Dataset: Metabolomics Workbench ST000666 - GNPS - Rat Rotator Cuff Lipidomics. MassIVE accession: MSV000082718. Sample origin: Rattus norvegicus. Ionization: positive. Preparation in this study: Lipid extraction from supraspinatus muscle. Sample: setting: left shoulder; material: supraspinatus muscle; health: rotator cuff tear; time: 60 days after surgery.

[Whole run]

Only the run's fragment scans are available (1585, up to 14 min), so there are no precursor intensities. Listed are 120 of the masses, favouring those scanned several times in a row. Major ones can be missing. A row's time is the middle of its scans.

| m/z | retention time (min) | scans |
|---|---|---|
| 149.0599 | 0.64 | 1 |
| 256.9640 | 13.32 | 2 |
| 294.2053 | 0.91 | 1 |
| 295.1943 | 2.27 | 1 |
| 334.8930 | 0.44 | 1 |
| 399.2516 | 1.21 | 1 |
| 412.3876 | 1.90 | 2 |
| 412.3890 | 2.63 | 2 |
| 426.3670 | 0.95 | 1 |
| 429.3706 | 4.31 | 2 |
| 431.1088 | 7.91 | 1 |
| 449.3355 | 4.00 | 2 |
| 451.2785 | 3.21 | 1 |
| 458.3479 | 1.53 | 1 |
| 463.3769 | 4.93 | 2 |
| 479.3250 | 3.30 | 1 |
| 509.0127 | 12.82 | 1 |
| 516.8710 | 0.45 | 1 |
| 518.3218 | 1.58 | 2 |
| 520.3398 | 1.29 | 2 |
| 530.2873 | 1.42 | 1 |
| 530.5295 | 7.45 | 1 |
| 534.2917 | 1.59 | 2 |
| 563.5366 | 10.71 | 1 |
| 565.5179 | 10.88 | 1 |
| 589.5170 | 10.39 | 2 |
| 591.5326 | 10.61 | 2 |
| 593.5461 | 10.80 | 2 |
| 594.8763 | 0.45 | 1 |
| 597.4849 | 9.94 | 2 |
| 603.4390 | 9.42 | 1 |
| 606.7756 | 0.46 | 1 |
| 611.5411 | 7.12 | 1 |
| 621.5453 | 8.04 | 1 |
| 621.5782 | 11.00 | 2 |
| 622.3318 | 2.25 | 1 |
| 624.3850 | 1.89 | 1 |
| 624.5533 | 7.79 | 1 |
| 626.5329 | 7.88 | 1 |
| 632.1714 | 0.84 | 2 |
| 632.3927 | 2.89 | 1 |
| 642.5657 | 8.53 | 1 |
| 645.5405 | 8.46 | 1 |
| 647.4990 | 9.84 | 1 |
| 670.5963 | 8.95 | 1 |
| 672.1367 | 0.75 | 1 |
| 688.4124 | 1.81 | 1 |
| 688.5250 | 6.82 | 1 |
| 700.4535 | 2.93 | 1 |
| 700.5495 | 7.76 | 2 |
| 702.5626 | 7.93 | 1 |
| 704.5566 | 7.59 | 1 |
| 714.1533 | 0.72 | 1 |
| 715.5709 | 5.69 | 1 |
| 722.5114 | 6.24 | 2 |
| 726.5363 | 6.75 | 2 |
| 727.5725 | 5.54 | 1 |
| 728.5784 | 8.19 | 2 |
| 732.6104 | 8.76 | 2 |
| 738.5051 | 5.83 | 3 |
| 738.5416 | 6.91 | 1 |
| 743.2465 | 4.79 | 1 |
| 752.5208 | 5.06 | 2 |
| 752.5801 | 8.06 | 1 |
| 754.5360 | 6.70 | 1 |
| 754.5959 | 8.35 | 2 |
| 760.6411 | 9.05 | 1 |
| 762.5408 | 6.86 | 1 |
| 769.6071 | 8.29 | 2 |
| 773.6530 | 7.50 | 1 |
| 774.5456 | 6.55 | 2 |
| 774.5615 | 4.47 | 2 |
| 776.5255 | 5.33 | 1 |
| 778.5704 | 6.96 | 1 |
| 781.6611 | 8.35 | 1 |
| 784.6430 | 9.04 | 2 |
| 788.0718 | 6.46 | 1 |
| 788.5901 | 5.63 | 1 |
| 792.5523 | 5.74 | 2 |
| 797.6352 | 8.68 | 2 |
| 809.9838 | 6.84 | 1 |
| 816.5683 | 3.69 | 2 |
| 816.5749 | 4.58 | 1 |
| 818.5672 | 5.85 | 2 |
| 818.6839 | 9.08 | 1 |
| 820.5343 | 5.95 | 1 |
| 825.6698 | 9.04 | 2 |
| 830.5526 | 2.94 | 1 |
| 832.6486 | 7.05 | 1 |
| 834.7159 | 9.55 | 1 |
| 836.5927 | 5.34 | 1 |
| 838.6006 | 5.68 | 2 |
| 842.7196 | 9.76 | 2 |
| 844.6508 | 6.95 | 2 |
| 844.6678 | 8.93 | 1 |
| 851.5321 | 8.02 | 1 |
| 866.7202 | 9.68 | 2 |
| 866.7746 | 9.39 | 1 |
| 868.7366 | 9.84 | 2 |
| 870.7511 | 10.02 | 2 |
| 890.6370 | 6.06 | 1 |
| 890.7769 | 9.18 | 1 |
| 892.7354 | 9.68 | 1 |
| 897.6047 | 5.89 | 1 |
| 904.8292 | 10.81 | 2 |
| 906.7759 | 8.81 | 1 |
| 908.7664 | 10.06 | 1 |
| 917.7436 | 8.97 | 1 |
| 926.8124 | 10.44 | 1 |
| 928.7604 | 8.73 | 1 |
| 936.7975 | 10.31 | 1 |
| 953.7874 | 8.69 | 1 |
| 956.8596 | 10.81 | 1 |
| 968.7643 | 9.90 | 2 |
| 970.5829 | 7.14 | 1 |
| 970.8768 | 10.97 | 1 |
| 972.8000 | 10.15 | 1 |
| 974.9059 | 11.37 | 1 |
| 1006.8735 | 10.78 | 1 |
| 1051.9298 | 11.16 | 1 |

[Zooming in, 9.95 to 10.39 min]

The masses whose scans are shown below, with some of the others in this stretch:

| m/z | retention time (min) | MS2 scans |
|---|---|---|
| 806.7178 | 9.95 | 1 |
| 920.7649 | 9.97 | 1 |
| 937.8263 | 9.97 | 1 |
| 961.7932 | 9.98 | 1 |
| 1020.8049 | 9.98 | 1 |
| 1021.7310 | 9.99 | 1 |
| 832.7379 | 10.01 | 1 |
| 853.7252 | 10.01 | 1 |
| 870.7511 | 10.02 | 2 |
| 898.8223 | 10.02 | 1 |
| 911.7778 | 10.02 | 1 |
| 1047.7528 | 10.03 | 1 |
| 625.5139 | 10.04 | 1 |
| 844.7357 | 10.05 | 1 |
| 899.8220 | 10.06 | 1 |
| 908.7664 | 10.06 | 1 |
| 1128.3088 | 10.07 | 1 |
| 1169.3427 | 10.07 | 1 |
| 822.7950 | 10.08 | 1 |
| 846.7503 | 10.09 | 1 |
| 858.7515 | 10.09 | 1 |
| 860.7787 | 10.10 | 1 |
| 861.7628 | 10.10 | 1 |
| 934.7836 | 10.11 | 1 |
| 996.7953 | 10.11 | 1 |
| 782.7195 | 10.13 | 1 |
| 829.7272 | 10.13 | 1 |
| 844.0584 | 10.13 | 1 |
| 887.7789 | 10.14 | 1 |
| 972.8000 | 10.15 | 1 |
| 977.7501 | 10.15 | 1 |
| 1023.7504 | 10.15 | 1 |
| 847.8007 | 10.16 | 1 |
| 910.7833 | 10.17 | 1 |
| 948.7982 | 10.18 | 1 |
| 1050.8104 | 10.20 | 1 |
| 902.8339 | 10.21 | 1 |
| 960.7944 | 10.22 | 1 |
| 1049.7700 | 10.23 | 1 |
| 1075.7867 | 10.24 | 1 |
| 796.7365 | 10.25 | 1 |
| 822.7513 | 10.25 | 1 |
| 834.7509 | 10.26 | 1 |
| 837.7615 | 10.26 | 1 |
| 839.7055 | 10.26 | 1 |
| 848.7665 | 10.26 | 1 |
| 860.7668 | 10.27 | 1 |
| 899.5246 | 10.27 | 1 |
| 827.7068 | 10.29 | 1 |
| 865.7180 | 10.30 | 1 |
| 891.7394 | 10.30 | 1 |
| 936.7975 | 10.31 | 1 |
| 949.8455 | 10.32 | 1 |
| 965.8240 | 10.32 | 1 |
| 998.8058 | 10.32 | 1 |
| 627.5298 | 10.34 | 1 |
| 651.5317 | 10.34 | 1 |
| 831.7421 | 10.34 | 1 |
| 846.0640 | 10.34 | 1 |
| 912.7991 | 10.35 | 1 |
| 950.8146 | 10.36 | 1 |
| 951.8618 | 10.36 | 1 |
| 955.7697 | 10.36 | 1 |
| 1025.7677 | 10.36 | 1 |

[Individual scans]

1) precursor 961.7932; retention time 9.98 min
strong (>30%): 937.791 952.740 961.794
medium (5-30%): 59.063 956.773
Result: Composition C61H105N2O6+; not identified further. This ion alone may not settle the call.

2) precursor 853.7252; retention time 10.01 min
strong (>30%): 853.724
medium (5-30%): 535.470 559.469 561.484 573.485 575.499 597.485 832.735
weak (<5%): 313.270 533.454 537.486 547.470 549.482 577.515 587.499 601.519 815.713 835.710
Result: Best ion formula, uncertain: C55H97O6+. Confidence 0.68.
Annotated peaks:
- m/z 533.454 C34H61O4+
- m/z 535.470 C34H63O4+
- m/z 537.486 C34H65O4+
- m/z 547.470 C35H63O4+
- m/z 559.469 C36H63O4+
- m/z 573.485 C37H65O4+
- m/z 597.485 C39H65O4+
- m/z 601.519 C39H69O4+
- m/z 815.713 C52H95O6+ (loss of C3H2)
- m/z 853.724 precursor

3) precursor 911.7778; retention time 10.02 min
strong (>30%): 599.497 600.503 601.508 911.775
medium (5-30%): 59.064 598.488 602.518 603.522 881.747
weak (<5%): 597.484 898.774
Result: Best ion formula, uncertain: C57H103N2O6+. This ion alone may not settle the call. Confidence 0.65.
Annotated peaks:
- m/z 599.497 C34H67N2O6+
- m/z 601.508 C38H67NO4+•
- m/z 602.518 C38H68NO4+
- m/z 603.522 C38H69NO4+•
- m/z 881.747 C56H99NO6+•
- m/z 911.775 precursor

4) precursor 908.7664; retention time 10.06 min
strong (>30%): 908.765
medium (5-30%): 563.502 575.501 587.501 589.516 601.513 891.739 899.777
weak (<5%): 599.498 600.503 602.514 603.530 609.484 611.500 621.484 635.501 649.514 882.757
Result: Composition C58H102NO6+; not identified further. Confidence 0.94. Likely class: Glycerolipids.
Annotated peaks:
- m/z 563.502 C36H67O4+
- m/z 575.501 C37H67O4+
- m/z 587.501 C38H67O4+
- m/z 589.516 C38H69O4+
- m/z 600.503 C38H66NO4+
- m/z 602.514 C38H68NO4+
- m/z 609.484 C40H65O4+
- m/z 611.500 C40H67O4+
- m/z 621.484 C41H65O4+
- m/z 635.501 C42H67O4+
- m/z 882.757 C56H100NO6+ (loss of C2H2)
- m/z 891.739 C58H99O6+ (loss of NH3)
- m/z 908.765 precursor

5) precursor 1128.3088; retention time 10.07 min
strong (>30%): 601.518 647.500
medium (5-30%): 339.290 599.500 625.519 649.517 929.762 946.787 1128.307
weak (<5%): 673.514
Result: Likely siloxane background ion. This scan alone may not settle the call. Confidence 0.93.

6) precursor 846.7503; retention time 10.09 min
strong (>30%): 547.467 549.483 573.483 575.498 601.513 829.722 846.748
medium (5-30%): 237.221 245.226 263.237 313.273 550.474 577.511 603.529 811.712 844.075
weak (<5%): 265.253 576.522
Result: [M+NH4]+ of TG 50:3, C53H96O6 (rule-based lipid annotation).
Annotated peaks:
- m/z 237.221 C16H29O+
- m/z 245.226 C18H29+
- m/z 263.237 C18H31O+
- m/z 265.253 C18H33O+
- m/z 313.273 C19H37O3+
- m/z 576.522 C33H70NO6+
- m/z 577.511 C36H67NO4+•
- m/z 811.712 C53H95O5+ (loss of H2O + NH3)
- m/z 829.722 C53H97O6+ (loss of NH3)
- m/z 846.748 precursor

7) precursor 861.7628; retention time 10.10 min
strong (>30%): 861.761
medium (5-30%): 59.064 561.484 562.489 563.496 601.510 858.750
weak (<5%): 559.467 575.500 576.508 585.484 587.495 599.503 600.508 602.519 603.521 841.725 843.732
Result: Best ion formula, uncertain: C53H101N2O6+. This ion alone may not settle the call. Confidence 0.86.
Annotated peaks:
- m/z 559.467 C31H63N2O6+
- m/z 561.484 C31H65N2O6+
- m/z 563.496 C31H67N2O6+
- m/z 585.484 C33H65N2O6+
- m/z 587.495 C37H65NO4+•
- m/z 599.503 C34H67N2O6+
- m/z 601.510 C38H67NO4+•
- m/z 603.521 C38H69NO4+•
- m/z 843.732 C53H97NO6+•
- m/z 861.761 precursor

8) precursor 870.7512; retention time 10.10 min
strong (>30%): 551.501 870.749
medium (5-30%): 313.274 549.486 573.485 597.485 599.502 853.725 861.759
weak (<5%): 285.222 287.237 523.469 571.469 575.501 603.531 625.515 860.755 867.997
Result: Level 3: TG 52:5 | C55H96O6 | [M+NH4]+.
Annotated peaks:
- m/z 285.222 C20H29O+
- m/z 287.237 C20H31O+
- m/z 313.274 C19H37O3+
- m/z 523.469 C33H63O4+
- m/z 549.486 C35H65O4+
- m/z 551.501 C35H67O4+
- m/z 571.469 C37H63O4+
- m/z 573.485 C37H65O4+
- m/z 575.501 C37H67O4+
- m/z 597.485 C39H65O4+
- m/z 599.502 C39H67O4+
- m/z 603.531 C39H71O4+
- m/z 625.515 C41H69O4+
- m/z 853.725 C55H97O6+ (loss of NH3)
- m/z 870.749 precursor

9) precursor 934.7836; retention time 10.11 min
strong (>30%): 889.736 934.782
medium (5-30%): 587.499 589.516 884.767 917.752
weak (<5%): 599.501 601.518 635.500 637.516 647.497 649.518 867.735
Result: triacylglycerol; TG 57:8; C60H100O6; [M+NH4]+. Only the total of carbons and double bonds is known.
Annotated peaks:
- m/z 589.516 C38H69O4+
- m/z 599.501 C39H67O4+
- m/z 601.518 C39H69O4+
- m/z 635.500 C42H67O4+
- m/z 637.516 C42H69O4+
- m/z 649.518 C43H69O4+
- m/z 884.767 C56H102NO6+ (loss of C4H2)
- m/z 934.782 precursor

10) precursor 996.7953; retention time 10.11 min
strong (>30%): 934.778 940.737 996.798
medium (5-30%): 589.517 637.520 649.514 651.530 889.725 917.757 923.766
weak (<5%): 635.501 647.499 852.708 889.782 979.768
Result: Best ion formula, uncertain: C65H106NO6+. Confidence 0.76. Likely class: Glycerolipids.
Annotated peaks:
- m/z 589.517 C38H69O4+
- m/z 635.501 C42H67O4+
- m/z 637.520 C42H69O4+
- m/z 647.499 C43H67O4+
- m/z 852.708 C54H94NO6+ (loss of C11H12)
- m/z 889.725 C58H97O6+ (loss of C7H9N)
- m/z 889.782 C63H101O2+ (loss of C2H5NO4)
- m/z 917.757 C60H101O6+ (loss of C5H5N)
- m/z 934.778 C64H102O4+•
- m/z 940.737 C61H98NO6+ (loss of C4H8)
- m/z 979.768 C65H103O6+ (loss of NH3)
- m/z 996.798 precursor

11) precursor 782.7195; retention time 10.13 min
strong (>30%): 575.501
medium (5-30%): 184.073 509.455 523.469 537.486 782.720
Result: Composition C48H96NO6+; not identified further. Some main peaks are unassigned, so the spectrum may be mixed.

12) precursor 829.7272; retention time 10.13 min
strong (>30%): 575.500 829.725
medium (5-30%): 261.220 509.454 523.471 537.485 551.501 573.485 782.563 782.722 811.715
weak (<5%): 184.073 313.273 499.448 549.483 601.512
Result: Comes out with scan 6, and together they fit one molecule, C53H96O6, as [M+NH4]+ there and [M+H]+ here. So this ion is probably C53H97O6+.
Annotated peaks:
- m/z 261.220 C18H29O+
- m/z 313.273 C19H37O3+
- m/z 499.448 C34H59O2+
- m/z 509.454 C32H61O4+
- m/z 523.471 C33H63O4+
- m/z 537.485 C34H65O4+
- m/z 551.501 C35H67O4+
- m/z 573.485 C37H65O4+
- m/z 575.500 C37H67O4+
- m/z 811.715 C53H95O5+ (loss of H2O)
- m/z 829.725 precursor

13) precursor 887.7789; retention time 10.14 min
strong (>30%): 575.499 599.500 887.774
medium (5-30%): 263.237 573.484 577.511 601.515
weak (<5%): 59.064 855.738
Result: Composition C55H103N2O6+; not identified further. This ion alone may not settle the call. Confidence 0.94.
Annotated peaks:
- m/z 263.237 C18H31O+
- m/z 575.499 C32H67N2O6+
- m/z 577.511 C32H69N2O6+
- m/z 887.774 precursor

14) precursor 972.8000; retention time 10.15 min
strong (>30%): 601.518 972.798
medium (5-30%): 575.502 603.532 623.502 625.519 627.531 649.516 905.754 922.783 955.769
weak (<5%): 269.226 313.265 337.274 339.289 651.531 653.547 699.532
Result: [M+NH4]+ of TG 60:10, C63H102O6 (rule-based lipid annotation).
Annotated peaks:
- m/z 269.226 C20H29+
- m/z 337.274 C21H37O3+
- m/z 339.289 C21H39O3+
- m/z 575.502 C37H67O4+
- m/z 601.518 C39H69O4+
- m/z 603.532 C39H71O4+
- m/z 623.502 C41H67O4+
- m/z 625.519 C41H69O4+
- m/z 627.531 C41H71O4+
- m/z 649.516 C43H69O4+
- m/z 651.531 C43H71O4+
- m/z 653.547 C43H73O4+
- m/z 699.532 C47H71O4+
- m/z 905.754 C59H101O6+ (loss of C4H5N)
- m/z 922.783 C59H104NO6+ (loss of C4H2)
- m/z 955.769 C63H103O6+ (loss of NH3)
- m/z 972.798 precursor

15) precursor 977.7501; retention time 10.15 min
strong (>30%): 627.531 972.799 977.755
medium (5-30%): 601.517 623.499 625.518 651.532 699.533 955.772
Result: Elutes with scan 14, and together they fit one molecule, C63H102O6, as [M+NH4]+ there and [M+Na]+ here. So this ion is probably C63H102NaO6+.

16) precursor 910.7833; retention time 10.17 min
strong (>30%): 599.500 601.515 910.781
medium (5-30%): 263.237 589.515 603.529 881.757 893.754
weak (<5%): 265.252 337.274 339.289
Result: Composition C58H104NO6+; not identified further.

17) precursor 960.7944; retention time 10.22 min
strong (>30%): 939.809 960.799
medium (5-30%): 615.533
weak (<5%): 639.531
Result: Best ion formula, uncertain: C62H106NO6+. Some main peaks are unassigned, so the spectrum may be mixed.

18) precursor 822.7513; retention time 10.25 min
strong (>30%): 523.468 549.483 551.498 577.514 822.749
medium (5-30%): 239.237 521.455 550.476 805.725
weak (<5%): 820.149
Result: [M+NH4]+ of TG 48:1, C51H96O6 (rule-based lipid annotation).
Annotated peaks:
- m/z 239.237 C16H31O+
- m/z 521.455 C33H61O4+
- m/z 805.725 C51H97O6+ (loss of NH3)
- m/z 822.749 precursor

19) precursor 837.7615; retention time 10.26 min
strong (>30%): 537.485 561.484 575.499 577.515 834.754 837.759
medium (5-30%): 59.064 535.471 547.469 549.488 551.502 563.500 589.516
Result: Composition C51H101N2O6+; not identified further. This ion alone may not settle the call. Confidence 0.93.
Annotated peaks:
- m/z 537.485 C34H65O4+
- m/z 547.469 C30H63N2O6+
- m/z 551.502 C35H67O4+
- m/z 561.484 C31H65N2O6+
- m/z 575.499 C32H67N2O6+
- m/z 589.516 C33H69N2O6+
- m/z 837.759 precursor

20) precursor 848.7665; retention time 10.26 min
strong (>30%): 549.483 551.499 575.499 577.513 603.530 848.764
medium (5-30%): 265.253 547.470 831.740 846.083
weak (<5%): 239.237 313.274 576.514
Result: Lipid: TG 50:2 (C53H98O6, [M+NH4]+).
Annotated peaks:
- m/z 239.237 C16H31O+
- m/z 265.253 C18H33O+
- m/z 313.274 C19H37O3+
- m/z 547.470 C35H63O4+
- m/z 831.740 C53H99O6+ (loss of NH3)
- m/z 848.764 precursor

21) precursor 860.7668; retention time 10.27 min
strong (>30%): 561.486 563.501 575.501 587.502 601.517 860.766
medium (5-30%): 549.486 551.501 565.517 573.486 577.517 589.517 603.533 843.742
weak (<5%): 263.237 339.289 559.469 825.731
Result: [M+NH4]+ of TG 51:3, C54H98O6 (rule-based lipid annotation). Only the total of carbons and double bonds is known.
Annotated peaks:
- m/z 263.237 C18H31O+
- m/z 339.289 C21H39O3+
- m/z 549.486 C35H65O4+
- m/z 551.501 C35H67O4+
- m/z 559.469 C36H63O4+
- m/z 561.486 C36H65O4+
- m/z 563.501 C36H67O4+
- m/z 565.517 C36H69O4+
- m/z 573.486 C37H65O4+
- m/z 575.501 C37H67O4+
- m/z 577.517 C37H69O4+
- m/z 587.502 C38H67O4+
- m/z 589.517 C38H69O4+
- m/z 601.517 C39H69O4+
- m/z 603.533 C39H71O4+
- m/z 825.731 C54H97O5+ (loss of H2O + NH3)
- m/z 843.742 C54H99O6+ (loss of NH3)
- m/z 860.766 precursor

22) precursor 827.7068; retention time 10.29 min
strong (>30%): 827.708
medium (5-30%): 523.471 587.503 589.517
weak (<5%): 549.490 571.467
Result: Elutes with scan 18, and the two masses fit one molecule, C51H96O6, as [M+NH4]+ there and [M+Na]+ here. That would make the ion C51H96NaO6+.
Annotated peaks:
- m/z 571.467 C35H64NaO4+
- m/z 827.708 precursor

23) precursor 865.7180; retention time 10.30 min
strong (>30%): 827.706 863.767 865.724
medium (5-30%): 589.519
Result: Elutes with scan 21, and together they fit one molecule, C54H98O6, as [M+NH4]+ there and [M+Na]+ here. So this ion is probably C54H98NaO6+.

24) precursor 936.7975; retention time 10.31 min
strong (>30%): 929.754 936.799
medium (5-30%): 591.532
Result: Composition C60H106NO6+; not identified further. This scan alone may not settle the call. Some main peaks are unassigned, so the spectrum may be mixed.

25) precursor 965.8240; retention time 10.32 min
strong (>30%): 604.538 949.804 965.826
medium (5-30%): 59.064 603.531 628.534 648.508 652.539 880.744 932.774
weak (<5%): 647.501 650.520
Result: Best ion formula, uncertain: C61H109N2O6+. This ion alone may not settle the call. Confidence 0.84.
Annotated peaks:
- m/z 628.534 C40H70NO4+
- m/z 647.501 C38H67N2O6+
- m/z 880.744 C56H98NO6+ (loss of C5H11N)
- m/z 949.804 C60H105N2O6+ (loss of CH4)
- m/z 965.826 precursor

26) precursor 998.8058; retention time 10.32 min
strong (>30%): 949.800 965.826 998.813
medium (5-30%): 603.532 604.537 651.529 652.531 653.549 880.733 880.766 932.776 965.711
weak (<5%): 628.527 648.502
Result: Best ion formula, uncertain: C65H108NO6+. This scan alone may not settle the call.

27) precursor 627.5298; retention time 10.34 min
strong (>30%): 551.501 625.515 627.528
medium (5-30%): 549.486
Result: Formula candidates: C36H71N2O6+ 0.25.

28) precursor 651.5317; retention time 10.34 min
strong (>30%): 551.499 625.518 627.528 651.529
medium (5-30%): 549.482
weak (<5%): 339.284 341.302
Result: Likely inorganic or metal-containing ion. Confidence 0.80.

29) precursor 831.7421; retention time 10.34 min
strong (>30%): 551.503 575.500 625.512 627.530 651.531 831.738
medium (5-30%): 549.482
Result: Comes out with scan 20, and together they fit one molecule, C53H98O6, as [M+NH4]+ there and [M+H]+ here. That would make the ion C53H99O6+.

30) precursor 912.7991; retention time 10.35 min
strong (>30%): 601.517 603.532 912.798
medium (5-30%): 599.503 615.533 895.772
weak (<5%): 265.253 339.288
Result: Composition C58H106NO6+; not identified further. Confidence 0.98. Likely class: Glycerolipids.
Annotated peaks:
- m/z 265.253 C18H33O+
- m/z 339.288 C21H39O3+
- m/z 599.503 C39H67O4+
- m/z 601.517 C39H69O4+
- m/z 603.532 C39H71O4+
- m/z 615.533 C40H71O4+
- m/z 895.772 C58H103O6+ (loss of NH3)
- m/z 912.798 precursor

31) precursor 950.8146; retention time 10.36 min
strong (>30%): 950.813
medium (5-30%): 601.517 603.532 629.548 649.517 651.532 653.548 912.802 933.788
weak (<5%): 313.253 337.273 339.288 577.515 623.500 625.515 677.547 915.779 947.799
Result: Composition C61H108NO6+; not identified further. Confidence 1.00. Likely class: Glycerolipids.
Annotated peaks:
- m/z 313.253 C22H33O+
- m/z 337.273 C21H37O3+
- m/z 339.288 C21H39O3+
- m/z 601.517 C39H69O4+
- m/z 603.532 C39H71O4+
- m/z 623.500 C41H67O4+
- m/z 625.515 C41H69O4+
- m/z 629.548 C41H73O4+
- m/z 649.517 C43H69O4+
- m/z 651.532 C43H71O4+
- m/z 653.548 C43H73O4+
- m/z 677.547 C45H73O4+
- m/z 912.802 C58H106NO6+ (loss of C3H2)
- m/z 915.779 C61H103O5+ (loss of H2O + NH3)
- m/z 933.788 C61H105O6+ (loss of NH3)
- m/z 950.813 precursor

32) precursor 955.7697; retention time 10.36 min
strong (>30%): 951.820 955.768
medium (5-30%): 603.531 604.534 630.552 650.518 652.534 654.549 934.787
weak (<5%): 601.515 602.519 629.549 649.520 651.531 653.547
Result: Best ion formula, uncertain: C61H104NaO6+. This scan alone may not settle the call.

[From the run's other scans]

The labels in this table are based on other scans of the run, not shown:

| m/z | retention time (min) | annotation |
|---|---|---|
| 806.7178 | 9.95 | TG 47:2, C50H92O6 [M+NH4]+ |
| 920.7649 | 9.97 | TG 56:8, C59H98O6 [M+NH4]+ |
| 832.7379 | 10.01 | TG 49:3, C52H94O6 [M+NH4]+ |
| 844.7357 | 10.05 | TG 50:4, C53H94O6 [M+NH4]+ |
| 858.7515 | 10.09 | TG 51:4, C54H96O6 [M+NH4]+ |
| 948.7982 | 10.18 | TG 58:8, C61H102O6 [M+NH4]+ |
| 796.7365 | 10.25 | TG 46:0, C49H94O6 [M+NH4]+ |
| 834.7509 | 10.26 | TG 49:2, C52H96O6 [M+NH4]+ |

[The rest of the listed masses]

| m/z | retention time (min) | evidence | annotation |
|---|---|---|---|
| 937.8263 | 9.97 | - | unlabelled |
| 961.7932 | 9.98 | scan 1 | probably C61H105N2O6+ |
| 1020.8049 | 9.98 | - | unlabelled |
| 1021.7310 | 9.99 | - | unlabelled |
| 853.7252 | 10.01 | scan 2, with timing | probably [M+H]+ of the molecule that gives 870.7511 (TG 52:5) |
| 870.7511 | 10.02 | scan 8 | TG 52:5, C55H96O6 [M+NH4]+ |
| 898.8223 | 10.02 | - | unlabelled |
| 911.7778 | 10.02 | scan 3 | tentatively C57H103N2O6+ |
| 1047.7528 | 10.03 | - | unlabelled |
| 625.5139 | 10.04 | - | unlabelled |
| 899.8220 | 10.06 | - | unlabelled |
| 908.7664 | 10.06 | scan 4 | C58H102NO6+ |
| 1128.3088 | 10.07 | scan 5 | probably a siloxane background ion |
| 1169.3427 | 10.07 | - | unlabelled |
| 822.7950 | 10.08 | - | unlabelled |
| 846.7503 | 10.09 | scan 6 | TG 50:3, C53H96O6 [M+NH4]+ |
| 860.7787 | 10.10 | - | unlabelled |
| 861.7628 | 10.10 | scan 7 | tentatively C53H101N2O6+ |
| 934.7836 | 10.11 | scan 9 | TG 57:8, C60H100O6 [M+NH4]+ |
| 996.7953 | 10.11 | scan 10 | tentatively C65H106NO6+ |
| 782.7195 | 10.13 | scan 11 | probably C48H96NO6+ (the spectrum may be mixed) |
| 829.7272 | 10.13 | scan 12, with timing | probably [M+H]+ of the molecule that gives 846.7503 (TG 50:3) |
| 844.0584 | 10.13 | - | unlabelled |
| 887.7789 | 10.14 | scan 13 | probably C55H103N2O6+ |
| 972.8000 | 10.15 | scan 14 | TG 60:10, C63H102O6 [M+NH4]+ |
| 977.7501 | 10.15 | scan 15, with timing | probably [M+Na]+ of the molecule that gives 972.8000 (TG 60:10) |
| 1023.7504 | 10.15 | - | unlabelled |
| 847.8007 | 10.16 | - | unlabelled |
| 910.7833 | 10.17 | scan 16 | probably C58H104NO6+ |
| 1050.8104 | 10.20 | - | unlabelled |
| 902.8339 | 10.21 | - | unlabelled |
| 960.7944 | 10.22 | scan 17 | tentatively C62H106NO6+ (the spectrum may be mixed) |
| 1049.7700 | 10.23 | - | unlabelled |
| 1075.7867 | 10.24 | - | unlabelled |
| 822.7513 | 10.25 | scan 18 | TG 48:1, C51H96O6 [M+NH4]+ |
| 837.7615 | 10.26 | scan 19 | probably C51H101N2O6+ |
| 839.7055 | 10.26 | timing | probably [M+Na]+ of the molecule that gives 834.7509 (TG 49:2) |
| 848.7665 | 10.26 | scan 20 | TG 50:2, C53H98O6 [M+NH4]+ |
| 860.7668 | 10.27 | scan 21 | TG 51:3, C54H98O6 [M+NH4]+ |
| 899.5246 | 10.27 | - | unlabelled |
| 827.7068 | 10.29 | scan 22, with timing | probably [M+Na]+ of the molecule that gives 822.7513 (TG 48:1) |
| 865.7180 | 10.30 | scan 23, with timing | probably [M+Na]+ of the molecule that gives 860.7668 (TG 51:3) |
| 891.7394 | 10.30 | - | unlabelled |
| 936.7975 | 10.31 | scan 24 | probably C60H106NO6+ (the spectrum may be mixed) |
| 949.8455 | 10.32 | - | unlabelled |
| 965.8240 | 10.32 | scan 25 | tentatively C61H109N2O6+ |
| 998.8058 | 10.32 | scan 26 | tentatively C65H108NO6+ |
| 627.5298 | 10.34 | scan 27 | unlabelled |
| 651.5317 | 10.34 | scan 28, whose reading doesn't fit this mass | unlabelled |
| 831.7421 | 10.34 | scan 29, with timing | probably [M+H]+ of the molecule that gives 848.7665 (TG 50:2) |
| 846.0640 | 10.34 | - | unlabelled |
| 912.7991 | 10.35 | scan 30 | C58H106NO6+ |
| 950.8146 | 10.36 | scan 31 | C61H108NO6+ |
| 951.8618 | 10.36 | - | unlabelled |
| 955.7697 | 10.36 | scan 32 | tentatively C61H104NaO6+ |
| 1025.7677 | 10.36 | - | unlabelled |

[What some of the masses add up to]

- At 10.02 min, 2 masses probably come from one molecule, TG 52:5 (C55H96O6): 870.7511 [M+NH4]+ and 853.7252 [M+H]+.
- At 10.09 min, 2 masses probably come from one molecule, TG 50:3 (C53H96O6): 846.7503 [M+NH4]+ and 829.7272 [M+H]+.
- At 10.15 min, 2 masses probably come from one molecule, TG 60:10 (C63H102O6): 972.8000 [M+NH4]+ and 977.7501 [M+Na]+.
- At 10.25 min, 2 masses probably come from one molecule, TG 48:1 (C51H96O6): 822.7513 [M+NH4]+ and 827.7068 [M+Na]+.
- At 10.26 min, 2 masses probably come from one molecule, TG 49:2 (C52H96O6): 834.7509 [M+NH4]+ and 839.7055 [M+Na]+.
- At 10.26 min, 2 masses probably come from one molecule, TG 50:2 (C53H98O6): 848.7665 [M+NH4]+ and 831.7421 [M+H]+.
- At 10.27 min, 2 masses probably come from one molecule, TG 51:3 (C54H98O6): 860.7668 [M+NH4]+ and 865.7180 [M+Na]+.